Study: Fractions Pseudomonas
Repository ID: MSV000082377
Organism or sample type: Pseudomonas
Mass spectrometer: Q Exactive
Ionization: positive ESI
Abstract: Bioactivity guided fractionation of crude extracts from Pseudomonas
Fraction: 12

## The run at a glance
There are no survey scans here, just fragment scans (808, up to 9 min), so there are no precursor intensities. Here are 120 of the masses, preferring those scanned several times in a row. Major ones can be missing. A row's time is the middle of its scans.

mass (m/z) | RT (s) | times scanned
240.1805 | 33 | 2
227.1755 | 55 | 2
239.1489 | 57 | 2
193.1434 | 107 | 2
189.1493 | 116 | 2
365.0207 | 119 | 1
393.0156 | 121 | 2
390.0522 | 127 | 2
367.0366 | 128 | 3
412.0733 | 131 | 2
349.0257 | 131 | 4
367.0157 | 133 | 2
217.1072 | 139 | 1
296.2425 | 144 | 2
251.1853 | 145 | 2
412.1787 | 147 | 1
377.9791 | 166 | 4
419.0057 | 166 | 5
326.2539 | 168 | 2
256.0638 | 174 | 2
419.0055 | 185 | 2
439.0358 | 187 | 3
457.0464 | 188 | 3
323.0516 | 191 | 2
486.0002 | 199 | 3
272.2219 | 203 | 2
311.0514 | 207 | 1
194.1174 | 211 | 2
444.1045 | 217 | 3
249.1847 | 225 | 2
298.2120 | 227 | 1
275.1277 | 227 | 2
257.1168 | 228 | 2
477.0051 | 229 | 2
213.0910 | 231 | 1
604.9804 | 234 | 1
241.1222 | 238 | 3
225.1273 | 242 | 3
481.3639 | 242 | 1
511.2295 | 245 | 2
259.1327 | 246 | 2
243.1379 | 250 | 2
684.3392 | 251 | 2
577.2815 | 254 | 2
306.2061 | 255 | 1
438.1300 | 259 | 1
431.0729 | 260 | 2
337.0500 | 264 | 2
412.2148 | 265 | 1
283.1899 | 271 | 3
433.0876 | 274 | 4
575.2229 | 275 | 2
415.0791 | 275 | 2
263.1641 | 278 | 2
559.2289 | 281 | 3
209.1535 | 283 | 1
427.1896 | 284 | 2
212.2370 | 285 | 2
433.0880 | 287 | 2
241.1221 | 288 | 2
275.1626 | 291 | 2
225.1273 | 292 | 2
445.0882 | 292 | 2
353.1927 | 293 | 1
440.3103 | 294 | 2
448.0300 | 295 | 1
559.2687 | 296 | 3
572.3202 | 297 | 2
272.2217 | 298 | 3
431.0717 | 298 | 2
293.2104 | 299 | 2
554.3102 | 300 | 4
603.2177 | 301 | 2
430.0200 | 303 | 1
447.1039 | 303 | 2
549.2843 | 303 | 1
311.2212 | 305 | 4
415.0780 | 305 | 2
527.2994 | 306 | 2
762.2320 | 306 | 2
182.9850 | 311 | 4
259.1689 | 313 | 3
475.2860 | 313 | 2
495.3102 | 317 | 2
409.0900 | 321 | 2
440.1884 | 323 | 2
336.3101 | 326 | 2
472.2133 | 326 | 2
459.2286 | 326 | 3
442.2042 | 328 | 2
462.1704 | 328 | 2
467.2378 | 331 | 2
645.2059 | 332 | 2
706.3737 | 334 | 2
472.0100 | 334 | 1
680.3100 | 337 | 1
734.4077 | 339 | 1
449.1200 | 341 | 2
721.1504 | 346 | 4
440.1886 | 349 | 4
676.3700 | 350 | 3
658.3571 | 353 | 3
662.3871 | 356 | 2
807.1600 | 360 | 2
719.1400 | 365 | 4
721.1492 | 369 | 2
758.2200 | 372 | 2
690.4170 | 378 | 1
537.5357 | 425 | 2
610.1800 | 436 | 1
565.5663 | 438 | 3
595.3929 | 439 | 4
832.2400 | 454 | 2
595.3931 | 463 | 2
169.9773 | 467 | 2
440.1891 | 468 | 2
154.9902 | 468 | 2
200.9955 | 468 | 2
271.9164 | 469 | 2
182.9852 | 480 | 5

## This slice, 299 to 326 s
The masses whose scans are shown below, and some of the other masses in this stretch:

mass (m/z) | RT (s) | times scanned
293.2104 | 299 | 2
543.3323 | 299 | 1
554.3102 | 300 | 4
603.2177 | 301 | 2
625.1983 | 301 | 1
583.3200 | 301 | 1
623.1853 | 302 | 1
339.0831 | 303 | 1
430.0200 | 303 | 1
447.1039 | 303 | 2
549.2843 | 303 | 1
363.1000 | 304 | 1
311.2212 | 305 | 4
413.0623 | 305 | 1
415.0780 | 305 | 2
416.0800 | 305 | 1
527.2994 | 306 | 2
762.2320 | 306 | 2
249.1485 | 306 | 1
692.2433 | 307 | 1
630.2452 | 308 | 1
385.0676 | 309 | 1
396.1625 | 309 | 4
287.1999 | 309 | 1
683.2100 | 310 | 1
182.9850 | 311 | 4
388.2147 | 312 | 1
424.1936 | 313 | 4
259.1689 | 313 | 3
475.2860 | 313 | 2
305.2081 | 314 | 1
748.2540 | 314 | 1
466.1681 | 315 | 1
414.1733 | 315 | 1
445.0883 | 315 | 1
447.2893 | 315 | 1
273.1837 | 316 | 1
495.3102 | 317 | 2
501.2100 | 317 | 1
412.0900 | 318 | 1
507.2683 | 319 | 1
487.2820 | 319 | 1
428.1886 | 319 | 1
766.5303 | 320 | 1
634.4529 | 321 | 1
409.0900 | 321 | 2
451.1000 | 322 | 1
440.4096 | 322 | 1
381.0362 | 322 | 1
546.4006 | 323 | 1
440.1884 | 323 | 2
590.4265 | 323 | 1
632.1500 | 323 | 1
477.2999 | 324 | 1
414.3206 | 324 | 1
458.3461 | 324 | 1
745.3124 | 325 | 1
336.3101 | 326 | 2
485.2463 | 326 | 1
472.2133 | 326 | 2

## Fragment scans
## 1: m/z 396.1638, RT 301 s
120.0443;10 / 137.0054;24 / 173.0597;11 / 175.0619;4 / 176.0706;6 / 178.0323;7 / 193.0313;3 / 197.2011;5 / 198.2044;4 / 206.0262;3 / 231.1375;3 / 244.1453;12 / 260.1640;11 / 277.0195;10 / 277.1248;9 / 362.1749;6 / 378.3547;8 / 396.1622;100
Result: C23H26NO3S+; most likely C23H25NO3S as [M+H]+. No structure assigned. Confidence 0.71.
Fragment ions: m/z 396.1622 C23H26NO3S+ precursor | m/z 362.1749 C23H24NO3+ (H2S lost) | m/z 277.1248 C16H21O2S+ (C7H5NO lost) | m/z 260.1640 C16H22NO2+ (C7H4OS lost) | m/z 244.1453 C16H20O2+• | m/z 231.1375 C15H19O2+ (C8H7NOS lost) | m/z 206.0262 C10H8NO2S+ (C13H18O lost) | m/z 193.0313 C10H9O2S+ | m/z 178.0323 C9H8NOS+ | m/z 176.0706 C10H10NO2+ | m/z 175.0619 C10H9NO2+• | m/z 173.0597 C11H9O2+ | m/z 137.0054 C7H5OS+ | m/z 120.0443 C7H6NO+

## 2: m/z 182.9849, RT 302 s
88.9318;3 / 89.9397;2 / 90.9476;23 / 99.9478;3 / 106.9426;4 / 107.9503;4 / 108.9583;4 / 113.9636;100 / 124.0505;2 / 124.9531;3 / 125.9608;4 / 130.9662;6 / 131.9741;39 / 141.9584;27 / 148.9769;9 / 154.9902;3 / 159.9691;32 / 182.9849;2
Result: Likely iron adduct ion: FeC5H7N2O2+. Confidence 0.91.

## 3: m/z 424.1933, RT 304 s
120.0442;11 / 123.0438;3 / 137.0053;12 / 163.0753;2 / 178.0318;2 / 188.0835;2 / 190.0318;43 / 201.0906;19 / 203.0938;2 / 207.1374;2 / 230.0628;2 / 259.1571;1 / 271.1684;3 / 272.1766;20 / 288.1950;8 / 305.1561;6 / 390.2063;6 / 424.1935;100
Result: Neutral losses: H2S to 390.2063. Formula candidates: C25H30NO3S+ 0.84. Top candidate: [M+H]+ of C25H29NO3S. Assuming C25H30NO3S+: fragments: 390.2063 C25H28NO3+, 305.1561 C18H25O2S+, 288.1950 C18H26NO2+, 271.1684 C18H23O2+, 207.1374 C13H19O2+, 201.0906 C13H13O2+, 190.0318 C10H8NOS+, 137.0053 C7H5OS+, 123.0438 C7H7O2+, 120.0442 C7H6NO+.

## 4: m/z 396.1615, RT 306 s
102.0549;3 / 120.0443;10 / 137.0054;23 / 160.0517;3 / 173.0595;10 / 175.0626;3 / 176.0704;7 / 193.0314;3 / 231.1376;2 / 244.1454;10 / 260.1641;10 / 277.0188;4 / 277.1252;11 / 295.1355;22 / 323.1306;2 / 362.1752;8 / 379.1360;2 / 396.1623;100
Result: C23H26NO3S+; most likely C23H25NO3S as [M+H]+. No structure assigned. Confidence 0.71.
Fragment ions: m/z 396.1623 C23H26NO3S+ precursor | m/z 379.1360 C23H23O3S+ (NH3 lost) | m/z 362.1752 C23H24NO3+ (H2S lost) | m/z 277.1252 C16H21O2S+ (C7H5NO lost) | m/z 260.1641 C16H22NO2+ (C7H4OS lost) | m/z 244.1454 C16H20O2+• | m/z 231.1376 C15H19O2+ (C8H7NOS lost) | m/z 193.0314 C10H9O2S+ | m/z 176.0704 C10H10NO2+ | m/z 173.0595 C11H9O2+ | m/z 160.0517 C10H8O2+• | m/z 137.0054 C7H5OS+ | m/z 120.0443 C7H6NO+ | m/z 102.0549 C4H8NO2+

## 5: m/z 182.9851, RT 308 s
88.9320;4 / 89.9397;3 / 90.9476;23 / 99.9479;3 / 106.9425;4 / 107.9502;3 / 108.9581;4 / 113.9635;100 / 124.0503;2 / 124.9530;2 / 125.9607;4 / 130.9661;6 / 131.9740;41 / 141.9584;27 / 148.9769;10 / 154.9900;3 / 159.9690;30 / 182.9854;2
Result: Likely iron adduct ion: FeC5H7N2O2+. Confidence 0.91.

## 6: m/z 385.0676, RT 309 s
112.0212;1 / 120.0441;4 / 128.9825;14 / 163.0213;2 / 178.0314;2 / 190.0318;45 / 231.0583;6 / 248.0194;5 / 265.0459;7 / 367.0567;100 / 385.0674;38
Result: Neutral losses: H2O to 367.0567. Formula candidates: C19H17N2O3S2+ 0.48.

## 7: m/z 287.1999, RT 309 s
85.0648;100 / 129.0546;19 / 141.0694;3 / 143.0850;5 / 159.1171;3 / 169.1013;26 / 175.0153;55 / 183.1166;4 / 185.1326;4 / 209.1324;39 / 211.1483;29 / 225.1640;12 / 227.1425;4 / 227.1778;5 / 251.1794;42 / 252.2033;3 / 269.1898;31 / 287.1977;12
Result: C19H27O2+; most likely C19H26O2 as [M+H]+. No structure assigned. Confidence 0.86.
Fragment ions: m/z 287.1977 C19H27O2+ precursor | m/z 269.1898 C19H25O+ (H2O lost) | m/z 251.1794 C19H23+ (2 H2O lost) | m/z 225.1640 C17H21+ (C2H6O2 lost) | m/z 211.1483 C16H19+ (C3H8O2 lost) | m/z 209.1324 C16H17+ | m/z 183.1166 C14H15+ (C5H12O2 lost) | m/z 169.1013 C13H13+ (C6H14O2 lost) | m/z 143.0850 C11H11+ (C8H16O2 lost) | m/z 85.0648 C5H9O+
Candidates for C19H26O2 [M+H]+, with the chance of each: CC12CCC3C(=CC=C4CC(O)CCC43C)C1CCC2=O (7%) | 19-Nor-4-hydroxyabieta-8,11,13-trien-7-one, CC(C)c1ccc2c(c1)C(=O)CC1C(C)(O)CCCC21C (4%) | not listed (89%)

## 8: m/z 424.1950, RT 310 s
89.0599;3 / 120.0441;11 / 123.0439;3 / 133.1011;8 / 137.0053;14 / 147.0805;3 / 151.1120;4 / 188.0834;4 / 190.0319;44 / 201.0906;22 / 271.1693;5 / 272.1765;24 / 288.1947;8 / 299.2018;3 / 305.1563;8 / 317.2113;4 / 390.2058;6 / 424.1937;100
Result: Neutral losses: H2S to 390.2058. Small ions: 151.1120 C10H15O+, 133.1011 C10H13+, 123.0439 C7H7O2+, 89.0599 C4H9O2+. Formula candidates: C25H30NO3S+ 0.40.

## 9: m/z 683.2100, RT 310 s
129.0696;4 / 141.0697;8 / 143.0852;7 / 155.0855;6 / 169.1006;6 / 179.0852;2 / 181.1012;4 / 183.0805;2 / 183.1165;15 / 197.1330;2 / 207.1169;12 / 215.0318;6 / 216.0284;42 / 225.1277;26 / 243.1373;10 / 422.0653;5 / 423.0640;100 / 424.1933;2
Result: Small ions: 169.1006 C13H13+, 155.0855 C12H11+, 143.0852 C11H11+, 141.0697 C11H9+.

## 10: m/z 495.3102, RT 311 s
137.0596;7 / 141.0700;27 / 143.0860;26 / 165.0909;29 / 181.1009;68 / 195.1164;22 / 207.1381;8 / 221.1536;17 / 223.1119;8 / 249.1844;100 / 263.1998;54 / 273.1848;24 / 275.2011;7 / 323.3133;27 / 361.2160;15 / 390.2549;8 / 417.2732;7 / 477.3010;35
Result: Best ion formula, uncertain: C31H43O5+. A better scan would help confirm this. Confidence 0.75.
Fragment ions: m/z 477.3010 C31H41O4+ (H2O lost) | m/z 361.2160 C25H29O2+ (C6H14O3 lost) | m/z 275.2011 C18H27O2+ | m/z 273.1848 C18H25O2+ | m/z 263.1998 C17H27O2+ | m/z 249.1844 C16H25O2+ | m/z 223.1119 C16H15O+ | m/z 221.1536 C14H21O2+ | m/z 207.1381 C13H19O2+ | m/z 195.1164 C15H15+ | m/z 181.1009 C14H13+ | m/z 165.0909 C10H13O2+ | m/z 143.0860 C11H11+ | m/z 141.0700 C11H9+ | m/z 137.0596 C8H9O2+

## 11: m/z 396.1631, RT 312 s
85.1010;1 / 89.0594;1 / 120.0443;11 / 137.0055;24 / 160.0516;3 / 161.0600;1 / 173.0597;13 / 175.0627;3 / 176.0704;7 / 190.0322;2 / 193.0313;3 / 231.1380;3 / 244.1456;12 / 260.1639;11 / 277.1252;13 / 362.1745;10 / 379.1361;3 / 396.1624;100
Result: C23H26NO3S+; most likely C23H25NO3S as [M+H]+. No structure assigned. Confidence 0.73.
Fragment ions: m/z 396.1624 C23H26NO3S+ precursor | m/z 379.1361 C23H23O3S+ (NH3 lost) | m/z 362.1745 C23H24NO3+ (H2S lost) | m/z 277.1252 C16H21O2S+ (C7H5NO lost) | m/z 260.1639 C16H22NO2+ (C7H4OS lost) | m/z 244.1456 C16H20O2+• | m/z 231.1380 C15H19O2+ (C8H7NOS lost) | m/z 193.0313 C10H9O2S+ | m/z 190.0322 C10H8NOS+ | m/z 176.0704 C10H10NO2+ | m/z 173.0597 C11H9O2+ | m/z 161.0600 C10H9O2+ | m/z 160.0516 C10H8O2+• | m/z 137.0055 C7H5OS+ | m/z 120.0443 C7H6NO+

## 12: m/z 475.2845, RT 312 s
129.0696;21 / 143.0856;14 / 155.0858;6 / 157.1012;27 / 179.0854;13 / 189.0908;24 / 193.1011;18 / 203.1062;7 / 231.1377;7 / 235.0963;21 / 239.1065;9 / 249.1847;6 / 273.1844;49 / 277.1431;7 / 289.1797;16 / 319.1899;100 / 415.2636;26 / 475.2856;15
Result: Best ion formula, uncertain: C31H39O4+. This ion alone may not settle the call. Confidence 0.82.
Fragment ions: m/z 475.2856 C31H39O4+ precursor | m/z 415.2636 C29H35O2+ (C2H4O2 lost) | m/z 319.1899 C19H27O4+ (C12H12 lost) | m/z 289.1797 C18H25O3+ (C13H14O lost) | m/z 277.1431 C16H21O4+ (C15H18 lost) | m/z 273.1844 C18H25O2+ | m/z 249.1847 C16H25O2+ | m/z 239.1065 C16H15O2+ | m/z 235.0963 C13H15O4+ | m/z 231.1377 C15H19O2+ | m/z 203.1062 C13H15O2+ | m/z 193.1011 C15H13+ | m/z 189.0908 C12H13O2+ | m/z 179.0854 C14H11+ | m/z 157.1012 C12H13+ | m/z 155.0858 C12H11+ | m/z 143.0856 C11H11+ | m/z 129.0696 C10H9+

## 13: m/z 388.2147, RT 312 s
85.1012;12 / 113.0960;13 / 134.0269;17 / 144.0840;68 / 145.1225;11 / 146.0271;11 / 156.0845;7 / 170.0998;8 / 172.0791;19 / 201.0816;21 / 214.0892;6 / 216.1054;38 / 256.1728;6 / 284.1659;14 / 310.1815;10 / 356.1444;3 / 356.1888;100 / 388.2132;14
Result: Best ion formula, uncertain: C19H34NO5S+. Confidence 0.65.
Fragment ions: m/z 388.2132 C19H34NO5S+ precursor | m/z 356.1888 C18H30NO4S+ (CH4O lost) | m/z 256.1728 C14H26NOS+ (C5H8O4 lost) | m/z 216.1054 C10H18NO2S+ (C9H16O3 lost) | m/z 214.0892 C10H16NO2S+ (C9H18O3 lost) | m/z 172.0791 C8H14NOS+ | m/z 170.0998 C9H16NS+ | m/z 156.0845 C8H14NS+ | m/z 146.0271 C5H8NO2S+ | m/z 145.1225 C8H17O2+ | m/z 144.0840 C7H14NS+ | m/z 134.0269 C4H8NO2S+ | m/z 113.0960 C7H13O+ | m/z 85.1012 C6H13+

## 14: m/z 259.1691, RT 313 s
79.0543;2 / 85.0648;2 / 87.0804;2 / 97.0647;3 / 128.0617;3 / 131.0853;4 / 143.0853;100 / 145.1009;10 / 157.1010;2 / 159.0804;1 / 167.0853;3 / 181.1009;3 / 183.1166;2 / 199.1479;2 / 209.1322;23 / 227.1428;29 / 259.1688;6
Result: Composition C17H23O2+; not identified further. Confidence 1.00.
Fragment ions: m/z 259.1688 C17H23O2+ precursor | m/z 227.1428 C16H19O+ (CH4O lost) | m/z 209.1322 C16H17+ | m/z 145.1009 C11H13+ (C6H10O2 lost) | m/z 143.0853 C11H11+ (C6H12O2 lost) | m/z 131.0853 C10H11+ (C7H12O2 lost)

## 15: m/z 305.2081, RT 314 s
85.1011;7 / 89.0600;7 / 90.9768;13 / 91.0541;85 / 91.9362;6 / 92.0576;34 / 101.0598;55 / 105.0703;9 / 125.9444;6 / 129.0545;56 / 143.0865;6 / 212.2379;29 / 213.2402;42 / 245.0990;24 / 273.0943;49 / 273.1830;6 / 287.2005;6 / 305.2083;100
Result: Best ion formula, uncertain: C17H30NaO3+. This ion alone may not settle the call. Confidence 0.78.
Fragment ions: m/z 305.2083 C17H30NaO3+ precursor | m/z 273.1830 C16H26NaO2+ (CH4O lost) | m/z 129.0545 C6H9O3+ (C11H21Na lost) | m/z 105.0703 C8H9+ | m/z 101.0598 C5H9O2+ | m/z 91.0541 C7H7+ | m/z 85.1011 C6H13+

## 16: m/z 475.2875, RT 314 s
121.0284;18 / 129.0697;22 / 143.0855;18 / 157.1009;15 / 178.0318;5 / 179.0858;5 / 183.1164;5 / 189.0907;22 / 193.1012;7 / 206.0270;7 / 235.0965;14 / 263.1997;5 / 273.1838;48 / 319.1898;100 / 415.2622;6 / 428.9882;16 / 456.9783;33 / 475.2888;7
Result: Small ions: 157.1009 C12H13+, 143.0855 C11H11+, 129.0697 C10H9+.

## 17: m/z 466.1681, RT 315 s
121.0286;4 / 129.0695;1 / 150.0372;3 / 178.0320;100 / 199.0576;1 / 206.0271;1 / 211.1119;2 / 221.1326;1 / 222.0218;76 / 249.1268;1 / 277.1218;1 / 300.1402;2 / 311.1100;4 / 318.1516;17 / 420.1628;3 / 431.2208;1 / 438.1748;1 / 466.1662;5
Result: Best ion formula, uncertain: C26H28NO5S+. A better scan would help confirm this. Confidence 0.83.
Fragment ions: m/z 466.1662 C26H28NO5S+ precursor | m/z 318.1516 C18H24NO2S+ (C8H4O3 lost) | m/z 222.0218 C10H8NO3S+ | m/z 178.0320 C9H8NOS+ | m/z 121.0286 C7H5O2+

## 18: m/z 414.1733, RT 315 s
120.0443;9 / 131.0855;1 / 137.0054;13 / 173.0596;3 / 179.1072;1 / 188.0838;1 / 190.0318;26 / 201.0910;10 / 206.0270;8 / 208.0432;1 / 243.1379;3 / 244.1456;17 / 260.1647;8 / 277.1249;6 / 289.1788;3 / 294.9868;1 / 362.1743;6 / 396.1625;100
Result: C23H28NO4S+; most likely C23H27NO4S as [M+H]+. No structure assigned. Confidence 0.99. Likely class: Benzene and substituted derivatives.
Fragment ions: m/z 396.1625 C23H26NO3S+ (H2O lost) | m/z 362.1743 C23H24NO3+ | m/z 277.1249 C16H21O2S+ (C7H7NO2 lost) | m/z 260.1647 C16H22NO2+ (C7H6O2S lost) | m/z 244.1456 C16H20O2+• | m/z 206.0270 C10H8NO2S+ | m/z 201.0910 C13H13O2+ | m/z 190.0318 C10H8NOS+ | m/z 137.0054 C7H5OS+ | m/z 120.0443 C7H6NO+

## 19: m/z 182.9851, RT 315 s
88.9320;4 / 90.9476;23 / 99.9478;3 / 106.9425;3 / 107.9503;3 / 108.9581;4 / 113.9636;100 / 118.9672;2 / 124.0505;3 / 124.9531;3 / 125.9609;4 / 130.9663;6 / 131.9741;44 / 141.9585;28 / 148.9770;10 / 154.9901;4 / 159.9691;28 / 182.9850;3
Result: Likely iron adduct ion: FeC5H7N2O2+. Confidence 0.91.

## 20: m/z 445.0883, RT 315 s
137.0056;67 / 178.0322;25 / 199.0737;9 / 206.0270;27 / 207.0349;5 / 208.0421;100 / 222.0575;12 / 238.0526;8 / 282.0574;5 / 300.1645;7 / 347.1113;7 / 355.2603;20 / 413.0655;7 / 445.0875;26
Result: Best ion formula, uncertain: C21H21N2O5S2+. Confidence 0.84.
Fragment ions: m/z 445.0875 C21H21N2O5S2+ precursor | m/z 282.0574 C16H12NO2S+ (C5H9NO3S lost) | m/z 238.0526 C11H12NO3S+ | m/z 222.0575 C11H12NO2S+ | m/z 208.0421 C10H10NO2S+ | m/z 206.0270 C10H8NO2S+ | m/z 178.0322 C9H8NOS+ | m/z 137.0056 C7H5OS+

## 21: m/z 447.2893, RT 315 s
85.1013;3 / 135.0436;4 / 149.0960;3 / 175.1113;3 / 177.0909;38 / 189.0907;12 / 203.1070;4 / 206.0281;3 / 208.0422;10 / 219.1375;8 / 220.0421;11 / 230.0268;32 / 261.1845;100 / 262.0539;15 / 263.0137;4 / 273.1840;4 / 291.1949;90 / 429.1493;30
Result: Best ion formula, uncertain: C30H39O3+. Confidence 0.58.
Fragment ions: m/z 291.1949 C18H27O3+ (C12H12 lost) | m/z 273.1840 C18H25O2+ (C12H14O lost) | m/z 261.1845 C17H25O2+ (C13H14O lost) | m/z 219.1375 C14H19O2+ | m/z 189.0907 C12H13O2+ | m/z 177.0909 C11H13O2+

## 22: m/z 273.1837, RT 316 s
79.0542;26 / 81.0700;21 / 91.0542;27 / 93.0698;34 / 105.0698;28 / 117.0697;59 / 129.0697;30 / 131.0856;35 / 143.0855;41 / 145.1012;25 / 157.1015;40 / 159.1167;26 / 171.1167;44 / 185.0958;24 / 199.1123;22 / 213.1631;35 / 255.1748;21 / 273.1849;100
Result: Composition C18H25O2+; not identified further. Confidence 1.00.
Fragment ions: m/z 273.1849 C18H25O2+ precursor | m/z 255.1748 C18H23O+ (H2O lost) | m/z 213.1631 C16H21+ (C2H4O2 lost) | m/z 199.1123 C14H15O+ (C4H10O lost) | m/z 185.0958 C13H13O+ (C5H12O lost) | m/z 171.1167 C13H15+ (C5H10O2 lost) | m/z 159.1167 C12H15+ (C6H10O2 lost) | m/z 157.1015 C12H13+ (C6H12O2 lost) | m/z 145.1012 C11H13+ (C7H12O2 lost) | m/z 143.0855 C11H11+ (C7H14O2 lost) | m/z 131.0856 C10H11+ (C8H14O2 lost) | m/z 129.0697 C10H9+ (C8H16O2 lost) | m/z 117.0697 C9H9+ (C9H16O2 lost) | m/z 105.0698 C8H9+ (C10H16O2 lost) | m/z 93.0698 C7H9+ (C11H16O2 lost) | m/z 91.0542 C7H7+ (C11H18O2 lost) | m/z 81.0700 C6H9+ (C12H16O2 lost) | m/z 79.0542 C6H7+ (C12H18O2 lost)

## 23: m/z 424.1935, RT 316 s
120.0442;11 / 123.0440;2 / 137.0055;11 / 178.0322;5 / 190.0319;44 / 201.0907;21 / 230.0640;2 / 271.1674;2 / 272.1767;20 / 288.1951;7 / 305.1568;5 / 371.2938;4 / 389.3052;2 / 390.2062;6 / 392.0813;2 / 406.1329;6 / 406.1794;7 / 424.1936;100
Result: Neutral losses: H2S to 390.2062. Formula candidates: C25H30NO3S+ 0.84. Top candidate: [M+H]+ of C25H29NO3S. Assuming C25H30NO3S+: assigned product ions: 390.2062 C25H28NO3+, 305.1568 C18H25O2S+, 288.1951 C18H26NO2+, 201.0907 C13H13O2+, 190.0319 C10H8NOS+, 178.0322 C9H8NOS+, 137.0055 C7H5OS+, 123.0440 C7H7O2+, 120.0442 C7H6NO+.

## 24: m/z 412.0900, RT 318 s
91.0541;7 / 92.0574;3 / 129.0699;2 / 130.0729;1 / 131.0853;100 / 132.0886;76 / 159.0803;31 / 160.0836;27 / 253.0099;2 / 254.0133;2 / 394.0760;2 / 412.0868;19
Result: Small ions: 131.0853 C10H11+, 91.0541 C7H7+. Formula candidates: C21H15N3NaO5+ 0.38; C21H13F3N3O3+ 0.27.

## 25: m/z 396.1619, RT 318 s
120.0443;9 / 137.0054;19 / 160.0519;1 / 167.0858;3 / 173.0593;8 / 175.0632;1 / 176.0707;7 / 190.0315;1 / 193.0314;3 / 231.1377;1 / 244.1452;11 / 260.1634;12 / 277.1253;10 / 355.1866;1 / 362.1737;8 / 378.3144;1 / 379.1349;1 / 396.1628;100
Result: C23H26NO3S+; most likely C23H25NO3S as [M+H]+. No structure assigned. Confidence 0.73.
Fragment ions: m/z 396.1628 C23H26NO3S+ precursor | m/z 379.1349 C23H23O3S+ (NH3 lost) | m/z 362.1737 C23H24NO3+ (H2S lost) | m/z 277.1253 C16H21O2S+ (C7H5NO lost) | m/z 260.1634 C16H22NO2+ (C7H4OS lost) | m/z 244.1452 C16H20O2+• | m/z 231.1377 C15H19O2+ (C8H7NOS lost) | m/z 193.0314 C10H9O2S+ | m/z 190.0315 C10H8NOS+ | m/z 176.0707 C10H10NO2+ | m/z 173.0593 C11H9O2+ | m/z 167.0858 C13H11+ | m/z 137.0054 C7H5OS+ | m/z 120.0443 C7H6NO+

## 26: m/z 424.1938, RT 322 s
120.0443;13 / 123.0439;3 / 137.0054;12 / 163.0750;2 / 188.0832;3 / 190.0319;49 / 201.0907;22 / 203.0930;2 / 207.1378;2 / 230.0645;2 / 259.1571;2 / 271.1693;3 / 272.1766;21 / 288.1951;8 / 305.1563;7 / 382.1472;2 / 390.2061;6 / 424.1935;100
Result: Neutral losses: H2S to 390.2061. Formula candidates: C25H30NO3S+ 0.90. Top candidate: [M+H]+ of C25H29NO3S. Assuming C25H30NO3S+: peaks explained: 390.2061 C25H28NO3+, 305.1563 C18H25O2S+, 288.1951 C18H26NO2+, 271.1693 C18H23O2+, 201.0907 C13H13O2+, 190.0319 C10H8NOS+, 163.0750 C10H11O2+, 137.0054 C7H5OS+, 123.0439 C7H7O2+, 120.0443 C7H6NO+.

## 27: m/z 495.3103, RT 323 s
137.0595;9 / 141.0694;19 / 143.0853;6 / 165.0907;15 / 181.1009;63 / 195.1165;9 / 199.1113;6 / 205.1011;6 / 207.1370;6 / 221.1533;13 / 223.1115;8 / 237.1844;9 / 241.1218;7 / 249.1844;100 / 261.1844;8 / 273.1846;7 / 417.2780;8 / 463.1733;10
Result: Best ion formula, uncertain: C31H43O5+. A better scan would help confirm this. Confidence 0.81.
Fragment ions: m/z 417.2780 C29H37O2+ (C2H6O3 lost) | m/z 273.1846 C18H25O2+ | m/z 261.1844 C17H25O2+ | m/z 249.1844 C16H25O2+ | m/z 241.1218 C16H17O2+ | m/z 237.1844 C15H25O2+ | m/z 223.1115 C16H15O+ | m/z 221.1533 C14H21O2+ | m/z 207.1370 C13H19O2+ | m/z 205.1011 C16H13+ | m/z 199.1113 C14H15O+ | m/z 195.1165 C15H15+ | m/z 181.1009 C14H13+ | m/z 165.0907 C10H13O2+ | m/z 143.0853 C11H11+ | m/z 141.0694 C11H9+ | m/z 137.0595 C8H9O2+

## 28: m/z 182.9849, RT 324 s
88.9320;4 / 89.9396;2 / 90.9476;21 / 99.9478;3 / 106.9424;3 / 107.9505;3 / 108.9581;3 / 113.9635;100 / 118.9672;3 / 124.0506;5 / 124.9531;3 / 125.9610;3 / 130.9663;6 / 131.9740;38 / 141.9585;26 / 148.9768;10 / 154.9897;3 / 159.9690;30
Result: Likely iron adduct ion: FeC5H7N2O2+. Confidence 0.91.

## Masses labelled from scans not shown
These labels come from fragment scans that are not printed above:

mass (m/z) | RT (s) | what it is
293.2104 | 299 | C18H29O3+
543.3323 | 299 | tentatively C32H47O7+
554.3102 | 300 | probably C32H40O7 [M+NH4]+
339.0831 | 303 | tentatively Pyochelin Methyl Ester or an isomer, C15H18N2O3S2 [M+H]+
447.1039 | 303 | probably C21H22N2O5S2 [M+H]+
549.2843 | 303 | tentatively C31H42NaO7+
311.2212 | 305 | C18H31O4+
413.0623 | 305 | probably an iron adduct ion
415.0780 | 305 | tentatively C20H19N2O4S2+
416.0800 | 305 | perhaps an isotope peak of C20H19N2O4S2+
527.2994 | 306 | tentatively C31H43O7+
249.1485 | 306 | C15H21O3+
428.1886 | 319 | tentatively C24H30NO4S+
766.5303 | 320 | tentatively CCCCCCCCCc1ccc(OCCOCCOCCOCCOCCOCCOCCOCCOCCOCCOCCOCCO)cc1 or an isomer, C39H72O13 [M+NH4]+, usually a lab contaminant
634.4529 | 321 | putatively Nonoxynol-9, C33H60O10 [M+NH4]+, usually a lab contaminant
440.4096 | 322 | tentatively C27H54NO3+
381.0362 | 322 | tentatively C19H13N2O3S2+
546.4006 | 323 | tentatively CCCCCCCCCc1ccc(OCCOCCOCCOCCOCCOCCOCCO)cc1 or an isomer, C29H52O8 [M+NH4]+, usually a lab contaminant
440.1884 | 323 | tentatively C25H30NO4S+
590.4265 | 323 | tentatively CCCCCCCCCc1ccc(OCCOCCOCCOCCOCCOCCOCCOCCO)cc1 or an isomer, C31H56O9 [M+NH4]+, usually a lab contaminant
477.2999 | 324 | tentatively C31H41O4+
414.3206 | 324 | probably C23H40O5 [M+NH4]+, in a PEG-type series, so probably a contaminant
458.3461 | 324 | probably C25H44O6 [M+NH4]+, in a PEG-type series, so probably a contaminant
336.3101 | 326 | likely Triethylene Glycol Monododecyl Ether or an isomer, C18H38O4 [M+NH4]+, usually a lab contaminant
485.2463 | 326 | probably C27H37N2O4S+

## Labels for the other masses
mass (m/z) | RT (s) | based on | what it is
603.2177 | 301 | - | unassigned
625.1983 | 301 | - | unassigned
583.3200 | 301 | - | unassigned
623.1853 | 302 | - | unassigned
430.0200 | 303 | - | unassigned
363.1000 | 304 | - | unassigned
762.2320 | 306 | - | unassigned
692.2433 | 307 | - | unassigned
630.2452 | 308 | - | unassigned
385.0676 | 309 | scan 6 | unassigned
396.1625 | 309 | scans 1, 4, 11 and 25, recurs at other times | probably C23H25NO3S [M+H]+ (perhaps background, or a peak's tail)
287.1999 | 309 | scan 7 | probably C19H26O2 [M+H]+
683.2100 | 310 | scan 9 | unassigned
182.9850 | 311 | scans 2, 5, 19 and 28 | probably an iron adduct ion
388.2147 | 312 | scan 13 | tentatively C19H34NO5S+
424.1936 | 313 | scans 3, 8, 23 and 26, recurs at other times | unassigned (perhaps background, or a peak's tail)
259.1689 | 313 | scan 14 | C17H23O2+
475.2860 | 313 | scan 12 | tentatively C31H39O4+
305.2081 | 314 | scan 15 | tentatively C17H30NaO3+
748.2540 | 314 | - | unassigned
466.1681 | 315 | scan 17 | tentatively C26H28NO5S+
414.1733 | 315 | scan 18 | probably C23H27NO4S [M+H]+
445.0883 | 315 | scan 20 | tentatively C21H21N2O5S2+
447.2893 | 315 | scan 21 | tentatively C30H39O3+
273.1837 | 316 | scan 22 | C18H25O2+
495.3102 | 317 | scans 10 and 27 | tentatively C31H43O5+
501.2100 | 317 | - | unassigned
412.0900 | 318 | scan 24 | unassigned
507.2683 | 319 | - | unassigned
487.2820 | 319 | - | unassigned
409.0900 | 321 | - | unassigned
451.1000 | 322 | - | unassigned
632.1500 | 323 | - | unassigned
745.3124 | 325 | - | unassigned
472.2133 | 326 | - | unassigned